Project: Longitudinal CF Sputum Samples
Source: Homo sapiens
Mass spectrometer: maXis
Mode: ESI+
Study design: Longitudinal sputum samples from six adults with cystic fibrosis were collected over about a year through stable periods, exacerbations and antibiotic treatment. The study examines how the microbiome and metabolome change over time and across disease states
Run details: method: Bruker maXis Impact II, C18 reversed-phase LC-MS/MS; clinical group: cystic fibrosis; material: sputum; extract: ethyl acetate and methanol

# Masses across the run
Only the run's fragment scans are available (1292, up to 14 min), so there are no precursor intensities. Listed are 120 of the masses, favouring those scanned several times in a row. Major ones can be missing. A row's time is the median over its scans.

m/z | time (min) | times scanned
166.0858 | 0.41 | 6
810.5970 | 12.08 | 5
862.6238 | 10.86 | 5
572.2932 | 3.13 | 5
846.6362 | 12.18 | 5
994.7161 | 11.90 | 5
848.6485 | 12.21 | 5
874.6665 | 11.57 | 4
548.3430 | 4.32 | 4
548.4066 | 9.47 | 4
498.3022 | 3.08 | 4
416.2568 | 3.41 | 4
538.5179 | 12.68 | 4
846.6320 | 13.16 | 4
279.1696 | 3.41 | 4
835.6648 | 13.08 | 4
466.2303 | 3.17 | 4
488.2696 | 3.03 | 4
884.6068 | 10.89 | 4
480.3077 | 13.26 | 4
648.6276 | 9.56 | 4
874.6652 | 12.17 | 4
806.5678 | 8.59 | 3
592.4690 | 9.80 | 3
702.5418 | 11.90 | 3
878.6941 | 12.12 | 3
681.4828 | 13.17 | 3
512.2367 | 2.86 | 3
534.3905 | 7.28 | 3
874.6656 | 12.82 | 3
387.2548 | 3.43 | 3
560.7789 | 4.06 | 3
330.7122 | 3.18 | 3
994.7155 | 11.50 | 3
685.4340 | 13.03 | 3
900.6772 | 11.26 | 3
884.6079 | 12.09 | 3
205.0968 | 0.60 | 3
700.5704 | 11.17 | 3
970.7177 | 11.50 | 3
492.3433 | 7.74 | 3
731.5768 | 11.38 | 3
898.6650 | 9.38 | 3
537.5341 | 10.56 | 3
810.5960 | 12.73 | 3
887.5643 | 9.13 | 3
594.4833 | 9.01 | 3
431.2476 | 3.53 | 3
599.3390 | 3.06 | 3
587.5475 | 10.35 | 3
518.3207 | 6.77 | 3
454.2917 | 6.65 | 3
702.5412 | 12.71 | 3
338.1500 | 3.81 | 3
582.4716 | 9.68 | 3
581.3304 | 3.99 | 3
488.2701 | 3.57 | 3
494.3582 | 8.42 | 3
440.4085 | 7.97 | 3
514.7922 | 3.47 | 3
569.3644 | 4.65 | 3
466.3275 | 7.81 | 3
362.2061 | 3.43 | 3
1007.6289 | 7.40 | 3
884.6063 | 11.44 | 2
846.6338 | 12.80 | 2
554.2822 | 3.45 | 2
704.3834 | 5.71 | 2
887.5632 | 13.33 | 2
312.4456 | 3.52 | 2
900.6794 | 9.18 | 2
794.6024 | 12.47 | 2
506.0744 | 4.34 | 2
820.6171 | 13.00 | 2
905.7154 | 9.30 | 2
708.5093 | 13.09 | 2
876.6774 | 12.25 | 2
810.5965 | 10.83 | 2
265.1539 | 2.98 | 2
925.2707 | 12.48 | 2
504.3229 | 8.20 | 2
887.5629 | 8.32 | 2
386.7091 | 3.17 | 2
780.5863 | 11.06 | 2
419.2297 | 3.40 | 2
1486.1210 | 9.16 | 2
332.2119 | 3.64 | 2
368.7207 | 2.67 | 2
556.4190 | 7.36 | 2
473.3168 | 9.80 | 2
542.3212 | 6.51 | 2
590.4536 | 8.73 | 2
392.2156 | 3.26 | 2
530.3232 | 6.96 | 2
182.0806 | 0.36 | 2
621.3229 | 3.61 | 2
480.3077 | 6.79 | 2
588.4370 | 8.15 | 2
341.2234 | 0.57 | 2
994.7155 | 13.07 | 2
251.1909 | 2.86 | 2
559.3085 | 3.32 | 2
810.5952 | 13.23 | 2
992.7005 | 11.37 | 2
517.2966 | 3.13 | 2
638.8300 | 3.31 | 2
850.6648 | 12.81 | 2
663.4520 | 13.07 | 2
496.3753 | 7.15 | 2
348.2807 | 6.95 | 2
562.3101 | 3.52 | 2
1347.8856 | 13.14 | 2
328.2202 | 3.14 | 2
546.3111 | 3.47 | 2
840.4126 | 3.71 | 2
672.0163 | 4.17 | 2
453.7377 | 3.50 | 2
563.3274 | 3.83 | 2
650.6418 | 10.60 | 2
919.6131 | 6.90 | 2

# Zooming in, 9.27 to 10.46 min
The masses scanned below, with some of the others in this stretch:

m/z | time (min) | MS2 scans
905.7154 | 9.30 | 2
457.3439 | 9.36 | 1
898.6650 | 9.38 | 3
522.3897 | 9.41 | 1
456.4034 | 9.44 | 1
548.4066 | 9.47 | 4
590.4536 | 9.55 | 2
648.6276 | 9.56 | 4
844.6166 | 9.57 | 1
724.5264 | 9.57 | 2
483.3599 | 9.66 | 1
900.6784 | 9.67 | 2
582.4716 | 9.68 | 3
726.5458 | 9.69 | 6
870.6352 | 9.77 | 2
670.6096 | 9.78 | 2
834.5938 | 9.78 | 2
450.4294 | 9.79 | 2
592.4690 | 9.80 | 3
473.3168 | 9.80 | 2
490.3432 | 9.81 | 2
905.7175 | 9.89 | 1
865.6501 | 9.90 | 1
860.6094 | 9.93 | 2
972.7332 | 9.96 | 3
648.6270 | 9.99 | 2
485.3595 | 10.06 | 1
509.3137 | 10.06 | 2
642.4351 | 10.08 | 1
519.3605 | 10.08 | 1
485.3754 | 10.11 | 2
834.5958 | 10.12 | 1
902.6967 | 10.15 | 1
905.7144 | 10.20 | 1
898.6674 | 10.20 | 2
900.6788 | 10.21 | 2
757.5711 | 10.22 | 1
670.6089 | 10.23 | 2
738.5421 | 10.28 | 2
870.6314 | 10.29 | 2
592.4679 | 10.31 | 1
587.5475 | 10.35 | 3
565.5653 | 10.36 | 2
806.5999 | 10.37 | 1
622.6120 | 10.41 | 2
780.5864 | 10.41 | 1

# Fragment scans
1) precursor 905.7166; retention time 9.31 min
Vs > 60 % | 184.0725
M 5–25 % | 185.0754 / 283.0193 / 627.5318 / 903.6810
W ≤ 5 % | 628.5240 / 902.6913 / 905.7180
Tentatively the lipid PC O-46:6 (C54H98NO7P, [M+H]+). What was isolated is the M+1 isotope of that ion. Estimated probability 0.67.

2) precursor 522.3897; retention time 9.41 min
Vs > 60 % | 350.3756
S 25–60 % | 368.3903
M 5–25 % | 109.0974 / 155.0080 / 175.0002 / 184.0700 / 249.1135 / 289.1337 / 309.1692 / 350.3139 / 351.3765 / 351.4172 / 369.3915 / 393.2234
Composition C27H57NO6P+; not identified further. A better scan would help confirm this.

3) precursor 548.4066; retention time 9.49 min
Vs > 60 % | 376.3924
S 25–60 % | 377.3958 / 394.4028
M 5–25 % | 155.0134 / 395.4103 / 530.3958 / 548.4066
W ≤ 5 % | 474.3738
Probably LPE O-24:2, C29H58NO6P, as [M+H]+. Estimated probability 0.81.
Annotated peaks:
- 376.3924 C26H50N+ (C3H9O6P lost)
- 394.4028 C26H52NO+ (C3H7O5P lost)
- 530.3958 C29H57NO5P+ (H2O lost)
- 548.4066 C29H59NO6P+ (precursor)

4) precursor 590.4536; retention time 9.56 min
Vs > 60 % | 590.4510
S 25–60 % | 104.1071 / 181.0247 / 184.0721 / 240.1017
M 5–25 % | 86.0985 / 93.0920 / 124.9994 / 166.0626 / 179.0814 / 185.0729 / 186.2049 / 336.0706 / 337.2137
C32H65NO6P+; most likely C32H64NO6P as [M+H]+. No structure assigned. Estimated probability 0.87.
Annotated peaks:
- 104.1071 C5H14NO+
- 124.9994 C2H6O4P+
- 166.0626 C5H13NO3P+
- 181.0247 C5H10O5P+
- 337.2137 C16H34O5P+
- 590.4510 C32H65NO6P+ (precursor)

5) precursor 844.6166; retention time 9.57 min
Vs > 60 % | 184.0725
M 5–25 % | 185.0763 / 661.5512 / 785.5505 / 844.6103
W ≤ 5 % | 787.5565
Best ion formula, uncertain: C48H88NNaO7P+. Estimated probability 0.52.
Annotated peaks:
- 787.5565 C45H81NaO7P+ (C3H7N lost)
- 844.6103 C48H88NNaO7P+ (precursor)

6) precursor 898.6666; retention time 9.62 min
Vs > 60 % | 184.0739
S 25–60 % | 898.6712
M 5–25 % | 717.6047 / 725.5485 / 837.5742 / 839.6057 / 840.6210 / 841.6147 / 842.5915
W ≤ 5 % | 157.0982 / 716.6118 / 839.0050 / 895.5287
Best ion formula, uncertain: C54H93NO7P+.

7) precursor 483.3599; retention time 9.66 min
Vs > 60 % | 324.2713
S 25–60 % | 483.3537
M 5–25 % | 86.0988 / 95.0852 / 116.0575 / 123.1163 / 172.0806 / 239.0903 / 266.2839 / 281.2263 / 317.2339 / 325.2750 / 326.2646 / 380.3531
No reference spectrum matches. Formula: undetermined. Fragments with one fitting formula: 123.1163 C9H15+, 95.0852 C7H11+.

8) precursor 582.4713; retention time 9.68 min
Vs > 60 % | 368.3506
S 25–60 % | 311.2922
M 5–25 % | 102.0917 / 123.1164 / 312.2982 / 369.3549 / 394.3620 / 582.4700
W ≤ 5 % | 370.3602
Composition C34H64NO6+; not identified further. A better scan would help confirm this. Estimated probability 0.91.
Annotated peaks:
- 102.0917 C5H12NO+
- 123.1164 C9H15+
- 368.3506 C23H46NO2+
- 582.4700 C34H64NO6+ (precursor)

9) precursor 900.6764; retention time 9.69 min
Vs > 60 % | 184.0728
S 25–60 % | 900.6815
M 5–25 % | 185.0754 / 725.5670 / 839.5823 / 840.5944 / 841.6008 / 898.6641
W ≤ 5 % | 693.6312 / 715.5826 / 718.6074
Best ion formula, uncertain: C52H96NNaO7P+. This ion alone may not settle the call. Estimated probability 0.77.

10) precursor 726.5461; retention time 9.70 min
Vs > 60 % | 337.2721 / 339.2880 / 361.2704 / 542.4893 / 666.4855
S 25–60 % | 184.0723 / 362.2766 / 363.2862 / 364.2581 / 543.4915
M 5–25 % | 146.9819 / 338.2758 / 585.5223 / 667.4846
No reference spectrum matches. Formula: undetermined.

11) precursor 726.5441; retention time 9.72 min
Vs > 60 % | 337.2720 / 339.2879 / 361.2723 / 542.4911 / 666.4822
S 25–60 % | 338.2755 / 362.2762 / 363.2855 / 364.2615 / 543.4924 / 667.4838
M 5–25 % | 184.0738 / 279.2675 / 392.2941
Best ion formula, uncertain: C41H77NO7P+. Estimated probability 0.79.
Annotated peaks:
- 279.2675 C19H35O+
- 337.2720 C21H37O3+
- 339.2879 C21H39O3+
- 361.2723 C23H37O3+
- 392.2941 C27H38NO+
- 542.4911 C36H64NO2+ (C5H13O5P lost)
- 666.4822 C38H69NO6P+ (C3H8O lost)

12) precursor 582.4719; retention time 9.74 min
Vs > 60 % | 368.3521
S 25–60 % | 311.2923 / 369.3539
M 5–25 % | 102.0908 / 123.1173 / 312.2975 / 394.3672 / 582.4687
Best ion formula, uncertain: C34H64NO6+. A better scan would help confirm this. Estimated probability 0.88.
Annotated peaks:
- 102.0908 C5H12NO+
- 123.1173 C9H15+
- 311.2923 C20H39O2+
- 368.3521 C23H46NO2+
- 394.3672 C25H48NO2+ (C9H16O4 lost)
- 582.4687 C34H64NO6+ (precursor)

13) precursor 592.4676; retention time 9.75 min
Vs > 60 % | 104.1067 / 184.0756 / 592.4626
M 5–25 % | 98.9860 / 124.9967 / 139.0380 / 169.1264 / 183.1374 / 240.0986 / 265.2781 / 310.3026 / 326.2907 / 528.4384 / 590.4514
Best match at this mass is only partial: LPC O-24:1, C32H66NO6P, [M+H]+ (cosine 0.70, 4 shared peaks). Formula: undetermined. Fragments with one fitting formula: 104.1067 C5H14NO+.

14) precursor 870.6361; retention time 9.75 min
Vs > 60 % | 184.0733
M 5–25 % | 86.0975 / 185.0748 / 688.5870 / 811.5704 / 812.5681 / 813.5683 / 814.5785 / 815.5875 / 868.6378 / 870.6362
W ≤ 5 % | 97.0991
Tentatively the lipid PC 44:7 (C52H90NO8P, [M+H-H2O]+). Estimated probability 0.58.
Annotated peaks:
- 812.5681 C49H81O7P+•
- 870.6362 C52H89NO7P+ (precursor)

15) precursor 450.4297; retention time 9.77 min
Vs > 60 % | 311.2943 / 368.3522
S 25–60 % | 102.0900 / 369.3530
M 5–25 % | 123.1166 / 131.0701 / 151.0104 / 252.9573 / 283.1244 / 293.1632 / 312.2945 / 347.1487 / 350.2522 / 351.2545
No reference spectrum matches. Formula: undetermined. Fragments with one fitting formula: 131.0701 C6H11O3+, 123.1166 C9H15+.

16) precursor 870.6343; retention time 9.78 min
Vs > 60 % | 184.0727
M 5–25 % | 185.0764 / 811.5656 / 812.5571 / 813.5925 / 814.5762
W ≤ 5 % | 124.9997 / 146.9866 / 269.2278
Best ion formula, uncertain: C52H89NO7P+. Estimated probability 0.74. Likely class: Glycerophospholipids.
Annotated peaks:
- 124.9997 C2H6O4P+
- 812.5571 C48H79NO7P+ (C4H10 lost)

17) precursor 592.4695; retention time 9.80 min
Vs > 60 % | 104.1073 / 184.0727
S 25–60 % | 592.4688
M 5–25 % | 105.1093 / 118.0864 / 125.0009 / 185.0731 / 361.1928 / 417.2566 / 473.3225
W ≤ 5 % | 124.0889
Tentatively the lipid LPC O-24:1 (C32H66NO6P, [M+H]+). A better scan would help confirm this. Estimated probability 0.69.
Annotated peaks:
- 104.1073 C5H14NO+
- 118.0864 C5H12NO2+
- 592.4688 C32H67NO6P+ (precursor)

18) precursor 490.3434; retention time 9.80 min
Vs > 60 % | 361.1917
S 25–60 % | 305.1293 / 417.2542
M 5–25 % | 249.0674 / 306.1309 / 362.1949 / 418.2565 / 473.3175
Best ion formula, uncertain: C29H49NO3P+. A better scan would help confirm this. Estimated probability 0.77.
Annotated peaks:
- 249.0674 C13H14O3P+
- 305.1293 C17H22O3P+ (C12H27N lost)
- 361.1917 C21H30O3P+ (C8H19N lost)
- 417.2542 C25H38O3P+ (C4H11N lost)
- 473.3175 C29H46O3P+ (NH3 lost)
Possible structures for C29H45O3P [M+NH4]+ (probability):
- bis(2,4-ditert-butylphenyl) methyl phosphite, COP(Oc1ccc(C(C)(C)C)cc1C(C)(C)C)Oc1ccc(C(C)(C)C)cc1C(C)(C)C 0.29
- CC(C)(C)c1ccc(OP(C)(=O)Oc2ccc(C(C)(C)C)cc2C(C)(C)C)c(C(C)(C)C)c1 0.08
- something else 0.63

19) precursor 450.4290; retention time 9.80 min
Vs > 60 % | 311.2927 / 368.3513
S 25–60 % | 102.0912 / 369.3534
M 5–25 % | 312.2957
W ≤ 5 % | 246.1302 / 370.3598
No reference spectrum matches. Candidate ion formulas, none certain: C29H56NO2+ 0.70. Assuming C29H56NO2+: assigned product ions: 368.3513 C23H46NO2+, 311.2927 C20H39O2+, 102.0912 C5H12NO+.

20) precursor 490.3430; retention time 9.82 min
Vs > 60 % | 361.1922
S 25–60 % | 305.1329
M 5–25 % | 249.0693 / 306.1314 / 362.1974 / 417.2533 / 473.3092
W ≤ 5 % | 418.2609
Best ion formula, uncertain: C29H49NO3P+. Estimated probability 0.77. Likely class: Benzene and substituted derivatives. A better scan would help confirm this.
Annotated peaks:
- 361.1922 C21H30O3P+ (C8H19N lost)
- 417.2533 C25H38O3P+ (C4H11N lost)
Possible structures for C29H45O3P [M+NH4]+ (probability):
- bis(2,4-ditert-butylphenyl) methyl phosphite, COP(Oc1ccc(C(C)(C)C)cc1C(C)(C)C)Oc1ccc(C(C)(C)C)cc1C(C)(C)C 0.29
- CC(C)(C)c1ccc(OP(C)(=O)Oc2ccc(C(C)(C)C)cc2C(C)(C)C)c(C(C)(C)C)c1 0.08
- something else 0.63

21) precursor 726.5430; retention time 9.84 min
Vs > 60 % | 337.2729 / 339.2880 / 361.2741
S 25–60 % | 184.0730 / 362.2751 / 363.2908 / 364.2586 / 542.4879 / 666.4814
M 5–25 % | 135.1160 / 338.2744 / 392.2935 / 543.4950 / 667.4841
Best ion formula, uncertain: C41H77NO7P+. Estimated probability 0.79. Likely class: Glycerophospholipids.
Annotated peaks:
- 135.1160 C10H15+
- 337.2729 C21H37O3+
- 339.2880 C21H39O3+
- 361.2741 C23H37O3+
- 363.2908 C26H37N+•
- 364.2586 C18H39NO4P+
- 392.2935 C27H38NO+
- 666.4814 C38H69NO6P+ (C3H8O lost)

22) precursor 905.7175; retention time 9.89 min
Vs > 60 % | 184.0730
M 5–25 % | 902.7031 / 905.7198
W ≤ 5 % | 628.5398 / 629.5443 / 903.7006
Tentatively the lipid PC O-46:6 (C54H98NO7P, [M+H]+). What was isolated is the M+1 isotope of that ion. Estimated probability 0.67.

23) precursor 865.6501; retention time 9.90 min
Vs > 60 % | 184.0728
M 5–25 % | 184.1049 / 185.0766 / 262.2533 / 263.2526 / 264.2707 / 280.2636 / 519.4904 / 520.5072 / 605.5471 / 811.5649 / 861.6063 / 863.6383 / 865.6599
Tentatively the lipid PC 42:5 (C50H90NO8P, [M+H]+). What was isolated is the M+1 isotope of that ion. Estimated probability 0.57.

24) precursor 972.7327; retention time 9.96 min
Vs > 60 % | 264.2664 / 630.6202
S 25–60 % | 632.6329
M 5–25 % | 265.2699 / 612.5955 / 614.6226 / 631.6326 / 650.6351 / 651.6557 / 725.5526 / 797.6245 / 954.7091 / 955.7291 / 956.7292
Composition C54H102NO13+; not identified further.

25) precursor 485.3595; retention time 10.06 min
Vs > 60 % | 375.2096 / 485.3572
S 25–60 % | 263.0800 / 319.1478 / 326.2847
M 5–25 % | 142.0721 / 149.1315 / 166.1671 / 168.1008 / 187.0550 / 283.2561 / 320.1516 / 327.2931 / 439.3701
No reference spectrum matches. Formula: undetermined. Fragments with one fitting formula: 149.1315 C11H17+.

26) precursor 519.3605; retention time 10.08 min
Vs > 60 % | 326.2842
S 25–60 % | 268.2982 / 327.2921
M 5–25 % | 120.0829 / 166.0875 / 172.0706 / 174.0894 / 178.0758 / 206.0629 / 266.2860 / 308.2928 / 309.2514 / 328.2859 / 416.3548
C30H51N2O3S+; most likely C30H50N2O3S as [M+H]+. No structure assigned. Estimated probability 0.90.
Annotated peaks:
- 120.0829 C5H14NS+
- 206.0629 C11H12NOS+
- 268.2982 C18H38N+
- 308.2928 C20H38NO+
- 326.2842 C23H36N+ (C7H15NO3S lost)
- 327.2921 C23H37N+•
Possible structures for C30H50N2O3S [M+H]+ (probability):
- CCCCCCCCC=CCCCCCCCCNC(CS)C(=O)NC(Cc1ccccc1)C(=O)O (in silico) 0.21
- something else 0.79

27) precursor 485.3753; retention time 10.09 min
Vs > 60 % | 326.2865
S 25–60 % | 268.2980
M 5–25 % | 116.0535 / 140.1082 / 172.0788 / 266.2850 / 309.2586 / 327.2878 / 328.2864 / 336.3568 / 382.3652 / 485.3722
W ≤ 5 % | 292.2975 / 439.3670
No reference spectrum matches. Candidate ion formulas, none certain: C27H53N2O3S+ 0.20.

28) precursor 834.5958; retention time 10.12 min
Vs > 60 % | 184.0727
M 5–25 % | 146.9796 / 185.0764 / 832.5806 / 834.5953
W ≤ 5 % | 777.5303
[M+H]+ of PC 40:6, C48H84NO8P. Estimated probability 0.91.

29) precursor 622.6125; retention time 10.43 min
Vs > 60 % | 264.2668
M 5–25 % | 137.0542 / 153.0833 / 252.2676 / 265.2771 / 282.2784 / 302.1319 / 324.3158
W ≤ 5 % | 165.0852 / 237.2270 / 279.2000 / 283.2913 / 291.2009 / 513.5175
The fragments point to ceramide: Cer 18:1;O2/22:0, C40H79NO3, [M+H]+.
Annotated peaks:
- 252.2676 C17H34N+
- 264.2668 C18H34N+
- 282.2784 C18H36NO+

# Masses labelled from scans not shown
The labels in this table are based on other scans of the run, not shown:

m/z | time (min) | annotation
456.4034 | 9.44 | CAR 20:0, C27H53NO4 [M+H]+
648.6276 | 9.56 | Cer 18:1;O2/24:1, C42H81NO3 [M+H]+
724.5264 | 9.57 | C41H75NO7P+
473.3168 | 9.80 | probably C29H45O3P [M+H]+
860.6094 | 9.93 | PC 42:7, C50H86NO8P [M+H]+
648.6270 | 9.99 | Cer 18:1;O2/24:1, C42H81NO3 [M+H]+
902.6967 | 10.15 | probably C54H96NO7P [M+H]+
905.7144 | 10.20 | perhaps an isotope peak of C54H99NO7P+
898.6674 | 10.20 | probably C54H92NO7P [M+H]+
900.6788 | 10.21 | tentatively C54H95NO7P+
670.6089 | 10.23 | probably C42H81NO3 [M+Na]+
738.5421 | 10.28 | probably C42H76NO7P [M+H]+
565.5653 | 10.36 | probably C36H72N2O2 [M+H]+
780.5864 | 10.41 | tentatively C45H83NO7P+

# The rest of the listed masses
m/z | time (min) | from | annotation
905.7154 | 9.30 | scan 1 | perhaps an isotope peak of C54H99NO7P+
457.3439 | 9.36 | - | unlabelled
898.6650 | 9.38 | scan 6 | tentatively C54H93NO7P+
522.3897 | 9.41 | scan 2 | probably C27H57NO6P+
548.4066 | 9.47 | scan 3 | likely LPE O-24:2, C29H58NO6P [M+H]+
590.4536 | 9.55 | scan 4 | probably C32H64NO6P [M+H]+
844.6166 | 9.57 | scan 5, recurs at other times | tentatively C48H88NNaO7P+ (perhaps background, or a peak's tail)
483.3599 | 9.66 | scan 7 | unlabelled
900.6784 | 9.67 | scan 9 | tentatively C52H96NNaO7P+
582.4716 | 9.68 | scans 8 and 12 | probably C34H64NO6+
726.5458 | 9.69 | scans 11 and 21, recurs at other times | tentatively C41H77NO7P+ (perhaps background, or a peak's tail)
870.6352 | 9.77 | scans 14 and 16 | tentatively PC 44:7, C52H90NO8P [M+H-H2O]+
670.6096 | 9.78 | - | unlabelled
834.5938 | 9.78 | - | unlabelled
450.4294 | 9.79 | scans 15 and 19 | unlabelled
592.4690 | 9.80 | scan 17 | tentatively LPC O-24:1, C32H66NO6P [M+H]+
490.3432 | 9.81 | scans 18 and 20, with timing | probably [M+NH4]+ of the molecule that gives 473.3168 (C29H45O3P)
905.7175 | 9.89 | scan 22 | perhaps an isotope peak of C54H99NO7P+
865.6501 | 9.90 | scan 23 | perhaps an isotope peak of C50H91NO8P+
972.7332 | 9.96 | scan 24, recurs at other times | probably C54H102NO13+ (perhaps background, or a peak's tail)
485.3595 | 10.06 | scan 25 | unlabelled
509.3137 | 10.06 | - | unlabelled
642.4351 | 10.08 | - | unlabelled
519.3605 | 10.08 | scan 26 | probably C30H50N2O3S [M+H]+
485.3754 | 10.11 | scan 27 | unlabelled
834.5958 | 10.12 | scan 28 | PC 40:6, C48H84NO8P [M+H]+
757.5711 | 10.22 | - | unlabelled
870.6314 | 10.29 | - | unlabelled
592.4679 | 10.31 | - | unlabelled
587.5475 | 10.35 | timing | probably [M+Na]+ of the molecule that gives 565.5653 (C36H72N2O2)
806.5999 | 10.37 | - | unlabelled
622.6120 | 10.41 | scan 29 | Cer 18:1;O2/22:0, C40H79NO3 [M+H]+

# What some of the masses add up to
- At 9.80 min, 2 masses probably come from one molecule, C29H45O3P: 473.3168 [M+H]+ and 490.3432 [M+NH4]+.
- At 10.36 min, 2 masses probably come from one molecule, C36H72N2O2: 565.5653 [M+H]+ and 587.5475 [M+Na]+.